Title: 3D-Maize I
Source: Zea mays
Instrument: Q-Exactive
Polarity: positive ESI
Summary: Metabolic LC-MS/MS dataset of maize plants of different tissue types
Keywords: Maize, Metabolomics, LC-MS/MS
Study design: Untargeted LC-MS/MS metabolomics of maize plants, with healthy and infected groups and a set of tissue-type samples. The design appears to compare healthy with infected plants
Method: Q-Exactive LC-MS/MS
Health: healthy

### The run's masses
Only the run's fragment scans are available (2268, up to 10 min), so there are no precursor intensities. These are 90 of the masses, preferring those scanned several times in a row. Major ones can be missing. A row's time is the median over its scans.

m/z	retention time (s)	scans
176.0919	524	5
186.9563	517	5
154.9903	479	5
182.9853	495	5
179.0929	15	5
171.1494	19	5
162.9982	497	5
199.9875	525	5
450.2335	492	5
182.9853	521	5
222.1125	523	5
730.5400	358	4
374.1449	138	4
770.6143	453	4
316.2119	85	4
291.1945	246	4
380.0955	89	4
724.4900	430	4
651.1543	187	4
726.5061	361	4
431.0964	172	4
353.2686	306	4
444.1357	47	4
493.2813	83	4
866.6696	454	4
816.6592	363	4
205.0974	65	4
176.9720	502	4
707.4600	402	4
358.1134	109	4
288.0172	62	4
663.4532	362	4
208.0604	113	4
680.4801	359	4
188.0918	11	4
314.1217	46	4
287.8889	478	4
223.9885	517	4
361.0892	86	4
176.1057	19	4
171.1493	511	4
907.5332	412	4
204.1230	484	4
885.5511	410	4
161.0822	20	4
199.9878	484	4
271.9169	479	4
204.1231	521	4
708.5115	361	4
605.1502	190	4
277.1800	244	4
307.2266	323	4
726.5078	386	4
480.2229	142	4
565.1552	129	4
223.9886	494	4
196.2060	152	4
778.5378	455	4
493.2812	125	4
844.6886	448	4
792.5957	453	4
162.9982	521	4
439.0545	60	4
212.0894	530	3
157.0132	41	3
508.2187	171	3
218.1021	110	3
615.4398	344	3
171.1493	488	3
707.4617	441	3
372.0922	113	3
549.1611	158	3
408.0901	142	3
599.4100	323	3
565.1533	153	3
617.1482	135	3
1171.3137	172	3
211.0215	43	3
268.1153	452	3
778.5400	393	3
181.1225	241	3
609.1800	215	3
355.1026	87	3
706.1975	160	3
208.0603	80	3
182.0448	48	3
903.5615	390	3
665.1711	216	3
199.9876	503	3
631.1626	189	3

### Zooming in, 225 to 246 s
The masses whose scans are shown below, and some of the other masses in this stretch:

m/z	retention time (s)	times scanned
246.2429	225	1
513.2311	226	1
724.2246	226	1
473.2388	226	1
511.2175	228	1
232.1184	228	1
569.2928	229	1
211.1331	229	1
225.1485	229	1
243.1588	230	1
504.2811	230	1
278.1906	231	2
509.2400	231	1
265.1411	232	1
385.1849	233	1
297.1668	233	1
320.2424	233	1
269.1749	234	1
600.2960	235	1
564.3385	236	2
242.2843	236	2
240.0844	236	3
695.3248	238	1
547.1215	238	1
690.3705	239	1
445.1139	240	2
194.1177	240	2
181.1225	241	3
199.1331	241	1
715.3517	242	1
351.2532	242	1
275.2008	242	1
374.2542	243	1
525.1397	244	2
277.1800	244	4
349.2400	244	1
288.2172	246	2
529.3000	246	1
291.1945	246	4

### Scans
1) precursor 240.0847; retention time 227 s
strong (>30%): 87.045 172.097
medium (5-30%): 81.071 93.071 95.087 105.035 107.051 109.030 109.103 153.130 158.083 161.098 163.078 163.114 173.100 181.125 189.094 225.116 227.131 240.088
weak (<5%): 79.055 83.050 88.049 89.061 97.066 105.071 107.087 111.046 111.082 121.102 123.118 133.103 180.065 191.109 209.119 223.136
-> Likely formula C9H15NO5 ([M+Na]+, ion C9H15NNaO5+). This ion alone may not settle the call.
Peak assignments: 172.097 C8H14NO3+ (CHNaO2 lost); 87.045 C4H7O2+

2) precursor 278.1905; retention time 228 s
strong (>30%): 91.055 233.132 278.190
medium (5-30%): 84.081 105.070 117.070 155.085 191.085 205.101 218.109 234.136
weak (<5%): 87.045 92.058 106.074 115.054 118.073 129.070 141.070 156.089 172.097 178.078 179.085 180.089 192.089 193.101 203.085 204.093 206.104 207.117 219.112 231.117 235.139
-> Composition C20H24N+; not identified further. Class: Dibenzocycloheptenes.
Peak assignments: 278.190 precursor; 233.132 C18H17+ (C2H7N lost); 218.109 C17H14+•; 205.101 C16H13+ (C4H11N lost); 191.085 C15H11+ (C5H13N lost); 179.085 C14H11+ (C6H13N lost); 155.085 C12H11+; 129.070 C10H9+; 117.070 C9H9+; 105.070 C8H9+; 91.055 C7H7+; 84.081 C5H10N+

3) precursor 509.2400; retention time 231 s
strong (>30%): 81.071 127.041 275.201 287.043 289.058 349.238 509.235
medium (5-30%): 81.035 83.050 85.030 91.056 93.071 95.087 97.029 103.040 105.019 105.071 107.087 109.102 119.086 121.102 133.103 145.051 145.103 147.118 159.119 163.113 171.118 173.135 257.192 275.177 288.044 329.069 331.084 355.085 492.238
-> Fragments with one fitting formula: 119.086 C9H11+, 97.029 C5H5O2+.

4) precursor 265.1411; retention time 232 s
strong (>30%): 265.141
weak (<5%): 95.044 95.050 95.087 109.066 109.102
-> Composition C13H22NaO4+; not identified further. This ion alone may not settle the call.

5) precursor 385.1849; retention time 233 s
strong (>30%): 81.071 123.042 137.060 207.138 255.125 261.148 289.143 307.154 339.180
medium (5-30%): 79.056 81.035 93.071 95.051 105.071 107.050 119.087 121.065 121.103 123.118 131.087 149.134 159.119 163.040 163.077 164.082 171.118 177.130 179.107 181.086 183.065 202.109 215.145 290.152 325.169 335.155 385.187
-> Precursor loses CH2O2 to 339.180. Fragments with one fitting formula: 171.118 C13H15+, 137.060 C8H9O2+, 123.118 C9H15+, 121.065 C8H9O+.

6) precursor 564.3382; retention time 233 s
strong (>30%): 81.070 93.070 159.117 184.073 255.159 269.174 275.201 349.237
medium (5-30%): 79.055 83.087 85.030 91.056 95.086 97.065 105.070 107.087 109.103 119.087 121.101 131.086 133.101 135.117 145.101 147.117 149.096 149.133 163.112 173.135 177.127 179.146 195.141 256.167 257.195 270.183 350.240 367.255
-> Fragments with one fitting formula: 159.117 C12H15+, 149.133 C11H17+, 147.117 C11H15+, 145.101 C11H13+, 135.117 C10H15+, 133.101 C10H13+, 131.086 C10H11+, 121.101 C9H13+, 105.070 C8H9+, 97.065 C6H9O+, 95.086 C7H11+, 93.070 C7H9+, 81.070 C6H9+, 79.055 C6H7+.

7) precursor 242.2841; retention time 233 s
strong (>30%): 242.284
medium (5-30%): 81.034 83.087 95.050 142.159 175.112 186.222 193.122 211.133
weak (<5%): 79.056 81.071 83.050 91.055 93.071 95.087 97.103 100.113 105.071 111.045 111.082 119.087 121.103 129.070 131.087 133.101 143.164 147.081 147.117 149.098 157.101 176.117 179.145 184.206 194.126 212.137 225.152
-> Composition C16H36N+; not identified further.

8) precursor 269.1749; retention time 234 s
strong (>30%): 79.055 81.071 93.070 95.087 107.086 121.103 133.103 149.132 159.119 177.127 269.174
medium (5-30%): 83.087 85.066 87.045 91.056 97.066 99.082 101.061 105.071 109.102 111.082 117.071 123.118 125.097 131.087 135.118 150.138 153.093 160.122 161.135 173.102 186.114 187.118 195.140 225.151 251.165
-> Precursor loses H2O to 251.165, C6H10O4 to 123.118. Tentative formulas, best first: C15H25O4+ 0.85. If right, neutral C15H24O4, [M+H]+. If C15H25O4+: assigned ions: 251.165 C15H23O3+, 177.127 C12H17O+, 149.132 C11H17+, 131.087 C10H11+, 117.071 C9H9+, 109.102 C8H13+, 107.086 C8H11+, 105.071 C8H9+, 101.061 C5H9O2+, 93.070 C7H9+, 81.071 C6H9+, 79.055 C6H7+. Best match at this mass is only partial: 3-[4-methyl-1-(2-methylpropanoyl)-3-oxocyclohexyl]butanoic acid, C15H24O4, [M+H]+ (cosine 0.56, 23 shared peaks).

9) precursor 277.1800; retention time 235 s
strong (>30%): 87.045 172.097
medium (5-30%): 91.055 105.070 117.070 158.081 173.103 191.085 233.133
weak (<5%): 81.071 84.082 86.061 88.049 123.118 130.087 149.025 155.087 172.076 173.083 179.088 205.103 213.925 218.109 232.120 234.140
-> Ion formula probably C17H25O3+. The call may need more than this one scan. Much of the strong signal is not assigned to this ion.

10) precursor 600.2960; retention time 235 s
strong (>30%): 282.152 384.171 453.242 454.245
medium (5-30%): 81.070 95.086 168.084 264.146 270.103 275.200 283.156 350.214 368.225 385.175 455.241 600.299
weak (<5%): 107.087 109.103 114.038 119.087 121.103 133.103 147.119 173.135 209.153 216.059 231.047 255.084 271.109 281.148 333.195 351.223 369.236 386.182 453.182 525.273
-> Fragments with one fitting formula: 95.086 C7H11+, 81.070 C6H9+.

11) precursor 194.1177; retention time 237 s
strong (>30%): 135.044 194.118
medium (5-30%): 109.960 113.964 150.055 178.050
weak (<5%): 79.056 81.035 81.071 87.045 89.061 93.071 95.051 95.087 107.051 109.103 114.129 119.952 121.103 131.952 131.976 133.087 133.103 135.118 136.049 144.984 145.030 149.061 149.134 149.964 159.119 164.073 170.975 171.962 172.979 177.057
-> Likely formula C11H15NO2 ([M+H]+, ion C11H16NO2+).
Peak assignments: 194.118 precursor; 150.055 C8H8NO2+ (C3H8 lost); 135.044 C8H7O2+ (C3H9N lost); 93.071 C7H9+

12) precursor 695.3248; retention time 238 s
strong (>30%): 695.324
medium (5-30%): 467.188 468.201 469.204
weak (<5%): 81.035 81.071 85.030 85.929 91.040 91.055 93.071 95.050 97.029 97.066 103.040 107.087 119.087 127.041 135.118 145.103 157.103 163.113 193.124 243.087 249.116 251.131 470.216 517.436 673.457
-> Ion formula probably C33H52NaO14+.
Peak assignments: 695.324 precursor; 470.216 C23H34O10+•; 469.204 C21H34NaO10+; 468.201 C23H32O10+•; 467.188 C21H32NaO10+; 243.087 C11H15O6+; 193.124 C12H17O2+; 107.087 C8H11+; 103.040 C4H7O3+; 97.029 C5H5O2+; 95.050 C6H7O+; 91.055 C7H7+; 85.030 C4H5O2+; 81.071 C6H9+; 81.035 C5H5O+

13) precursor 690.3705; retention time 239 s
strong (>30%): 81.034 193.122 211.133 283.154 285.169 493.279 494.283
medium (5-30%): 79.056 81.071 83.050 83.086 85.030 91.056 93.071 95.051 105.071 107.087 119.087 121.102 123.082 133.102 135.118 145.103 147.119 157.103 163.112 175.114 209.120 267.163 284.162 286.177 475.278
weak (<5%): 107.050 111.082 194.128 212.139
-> Tentatively the lipid MGDG 24:5;O4 (C33H52O14, [M+NH4]+).
Peak assignments: 493.279 C27H41O8+; 285.169 C15H25O5+; 284.162 C15H24O5+•; 283.154 C15H23O5+; 267.163 C18H21NO+•; 211.133 C12H19O3+; 209.120 C15H15N+•; 193.122 C12H17O2+; 163.112 C11H15O+; 135.118 C10H15+; 133.102 C10H13+; 123.082 C8H11O+; 121.102 C9H13+; 111.082 C7H11O+; 107.050 C7H7O+; 105.071 C8H9+; 83.086 C6H11+; 83.050 C5H7O+; 81.071 C6H9+; 81.034 C5H5O+

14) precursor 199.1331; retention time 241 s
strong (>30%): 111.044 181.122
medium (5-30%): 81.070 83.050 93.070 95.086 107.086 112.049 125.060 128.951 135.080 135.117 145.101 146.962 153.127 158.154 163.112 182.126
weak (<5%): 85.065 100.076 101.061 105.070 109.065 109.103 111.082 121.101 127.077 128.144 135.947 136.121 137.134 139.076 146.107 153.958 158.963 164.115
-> Composition C11H19O3+; not identified further.
Peak assignments: 181.122 C11H17O2+ (H2O lost); 163.112 C11H15O+ (2 H2O lost); 153.127 C10H17O+ (CH2O2 lost); 145.101 C11H13+ (3 H2O lost); 139.076 C8H11O2+ (C3H8O lost); 135.117 C10H15+ (CH2O2 + H2O lost); 135.080 C9H11O+; 125.060 C7H9O2+ (C4H10O lost); 111.044 C6H7O2+ (C5H12O lost); 107.086 C8H11+ (C3H8O3 lost); 95.086 C7H11+; 93.070 C7H9+; 85.065 C5H9O+; 83.050 C5H7O+; 81.070 C6H9+

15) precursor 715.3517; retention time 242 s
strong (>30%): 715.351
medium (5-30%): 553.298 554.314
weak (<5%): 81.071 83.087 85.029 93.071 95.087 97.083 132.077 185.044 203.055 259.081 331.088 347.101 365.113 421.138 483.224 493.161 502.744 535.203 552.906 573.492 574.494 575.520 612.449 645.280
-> Likely formula C33H56O15 ([M+Na]+, ion C33H56NaO15+). This ion alone may not settle the call.
Peak assignments: 715.351 precursor; 553.298 C27H46NaO10+; 331.088 C10H19O12+; 259.081 C11H15O7+; 203.055 C8H11O6+; 185.044 C8H9O5+; 95.087 C7H11+; 93.071 C7H9+; 85.029 C4H5O2+; 83.087 C6H11+

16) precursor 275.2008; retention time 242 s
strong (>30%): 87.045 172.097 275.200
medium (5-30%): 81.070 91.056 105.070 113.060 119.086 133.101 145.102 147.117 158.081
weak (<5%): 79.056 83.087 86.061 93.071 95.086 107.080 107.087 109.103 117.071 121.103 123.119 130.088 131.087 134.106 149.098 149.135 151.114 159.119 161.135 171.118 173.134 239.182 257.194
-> Composition C18H27O2+; not identified further.
Peak assignments: 275.200 precursor; 147.117 C11H15+; 145.102 C11H13+; 133.101 C10H13+; 119.086 C9H11+; 113.060 C6H9O2+; 105.070 C8H9+; 95.086 C7H11+; 87.045 C4H7O2+; 81.070 C6H9+

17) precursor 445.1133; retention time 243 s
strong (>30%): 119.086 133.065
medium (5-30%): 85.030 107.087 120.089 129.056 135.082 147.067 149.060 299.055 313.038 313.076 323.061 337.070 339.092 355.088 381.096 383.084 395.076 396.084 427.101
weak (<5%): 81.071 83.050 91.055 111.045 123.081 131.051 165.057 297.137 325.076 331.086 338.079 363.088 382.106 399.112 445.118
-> Likely formula C22H20O10 ([M+H]+, ion C22H21O10+).
Peak assignments: 445.118 precursor; 395.076 C21H15O8+; 381.096 C21H17O7+ (CH2O2 + H2O lost); 337.070 C19H13O6+; 299.055 C16H11O6+; 149.060 C9H9O2+; 133.065 C9H9O+; 119.086 C9H11+

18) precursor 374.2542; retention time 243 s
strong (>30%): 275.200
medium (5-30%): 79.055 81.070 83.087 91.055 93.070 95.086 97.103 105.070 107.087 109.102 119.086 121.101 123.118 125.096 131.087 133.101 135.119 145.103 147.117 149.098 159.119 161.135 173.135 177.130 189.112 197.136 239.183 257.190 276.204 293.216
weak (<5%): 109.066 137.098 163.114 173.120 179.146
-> Fragments with one fitting formula: 147.117 C11H15+, 133.101 C10H13+, 121.101 C9H13+, 119.086 C9H11+, 109.102 C8H13+, 105.070 C8H9+, 95.086 C7H11+, 93.070 C7H9+, 91.055 C7H7+, 81.070 C6H9+, 79.055 C6H7+. Tentative formulas, best first: C19H36NO6+ 0.47.

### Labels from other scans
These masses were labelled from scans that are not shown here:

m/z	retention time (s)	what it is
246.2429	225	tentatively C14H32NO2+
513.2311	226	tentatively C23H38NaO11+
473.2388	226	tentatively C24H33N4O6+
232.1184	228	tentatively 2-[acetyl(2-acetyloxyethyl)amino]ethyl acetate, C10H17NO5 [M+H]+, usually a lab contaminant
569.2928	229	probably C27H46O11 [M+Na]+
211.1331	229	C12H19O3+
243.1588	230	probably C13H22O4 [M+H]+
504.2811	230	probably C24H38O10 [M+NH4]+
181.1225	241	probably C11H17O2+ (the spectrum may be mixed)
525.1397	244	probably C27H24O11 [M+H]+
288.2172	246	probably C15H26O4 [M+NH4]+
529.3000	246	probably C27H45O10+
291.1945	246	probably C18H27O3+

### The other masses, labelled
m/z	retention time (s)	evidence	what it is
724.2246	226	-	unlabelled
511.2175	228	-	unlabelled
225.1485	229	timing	probably [M+H-H2O]+ of the molecule that gives 243.1588 (C13H22O4)
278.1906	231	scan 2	C20H24N+
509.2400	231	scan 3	unlabelled
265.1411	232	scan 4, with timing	probably [M+Na]+ of the molecule that gives 243.1588 (C13H22O4)
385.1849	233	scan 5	unlabelled
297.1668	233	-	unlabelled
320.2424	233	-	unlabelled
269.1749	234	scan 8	unlabelled
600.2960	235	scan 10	unlabelled
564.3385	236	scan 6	unlabelled
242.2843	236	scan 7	probably C16H36N+
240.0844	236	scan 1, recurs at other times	probably C9H15NO5 [M+Na]+ (perhaps background, or a peak's tail)
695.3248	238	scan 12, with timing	probably [M+Na]+ of the molecule that gives 690.3705 (tentatively MGDG 24:5;O4)
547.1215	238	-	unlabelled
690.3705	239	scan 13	tentatively MGDG 24:5;O4, C33H52O14 [M+NH4]+
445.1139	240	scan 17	probably C22H20O10 [M+H]+
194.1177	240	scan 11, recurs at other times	probably C11H15NO2 [M+H]+ (perhaps background, or a peak's tail)
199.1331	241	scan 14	C11H19O3+
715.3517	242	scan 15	probably C33H56O15 [M+Na]+
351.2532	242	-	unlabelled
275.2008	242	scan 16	C18H27O2+
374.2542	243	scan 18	unlabelled
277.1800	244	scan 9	tentatively C17H25O3+ (the spectrum may be mixed)
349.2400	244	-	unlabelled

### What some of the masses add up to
- At 230 s, 3 masses probably come from one molecule, C13H22O4: 243.1588 [M+H]+, 265.1411 [M+Na]+ and 225.1485 [M+H-H2O]+.
- At 239 s, 2 masses probably come from one molecule, tentatively MGDG 24:5;O4 (C33H52O14): 690.3705 [M+NH4]+ and 695.3248 [M+Na]+.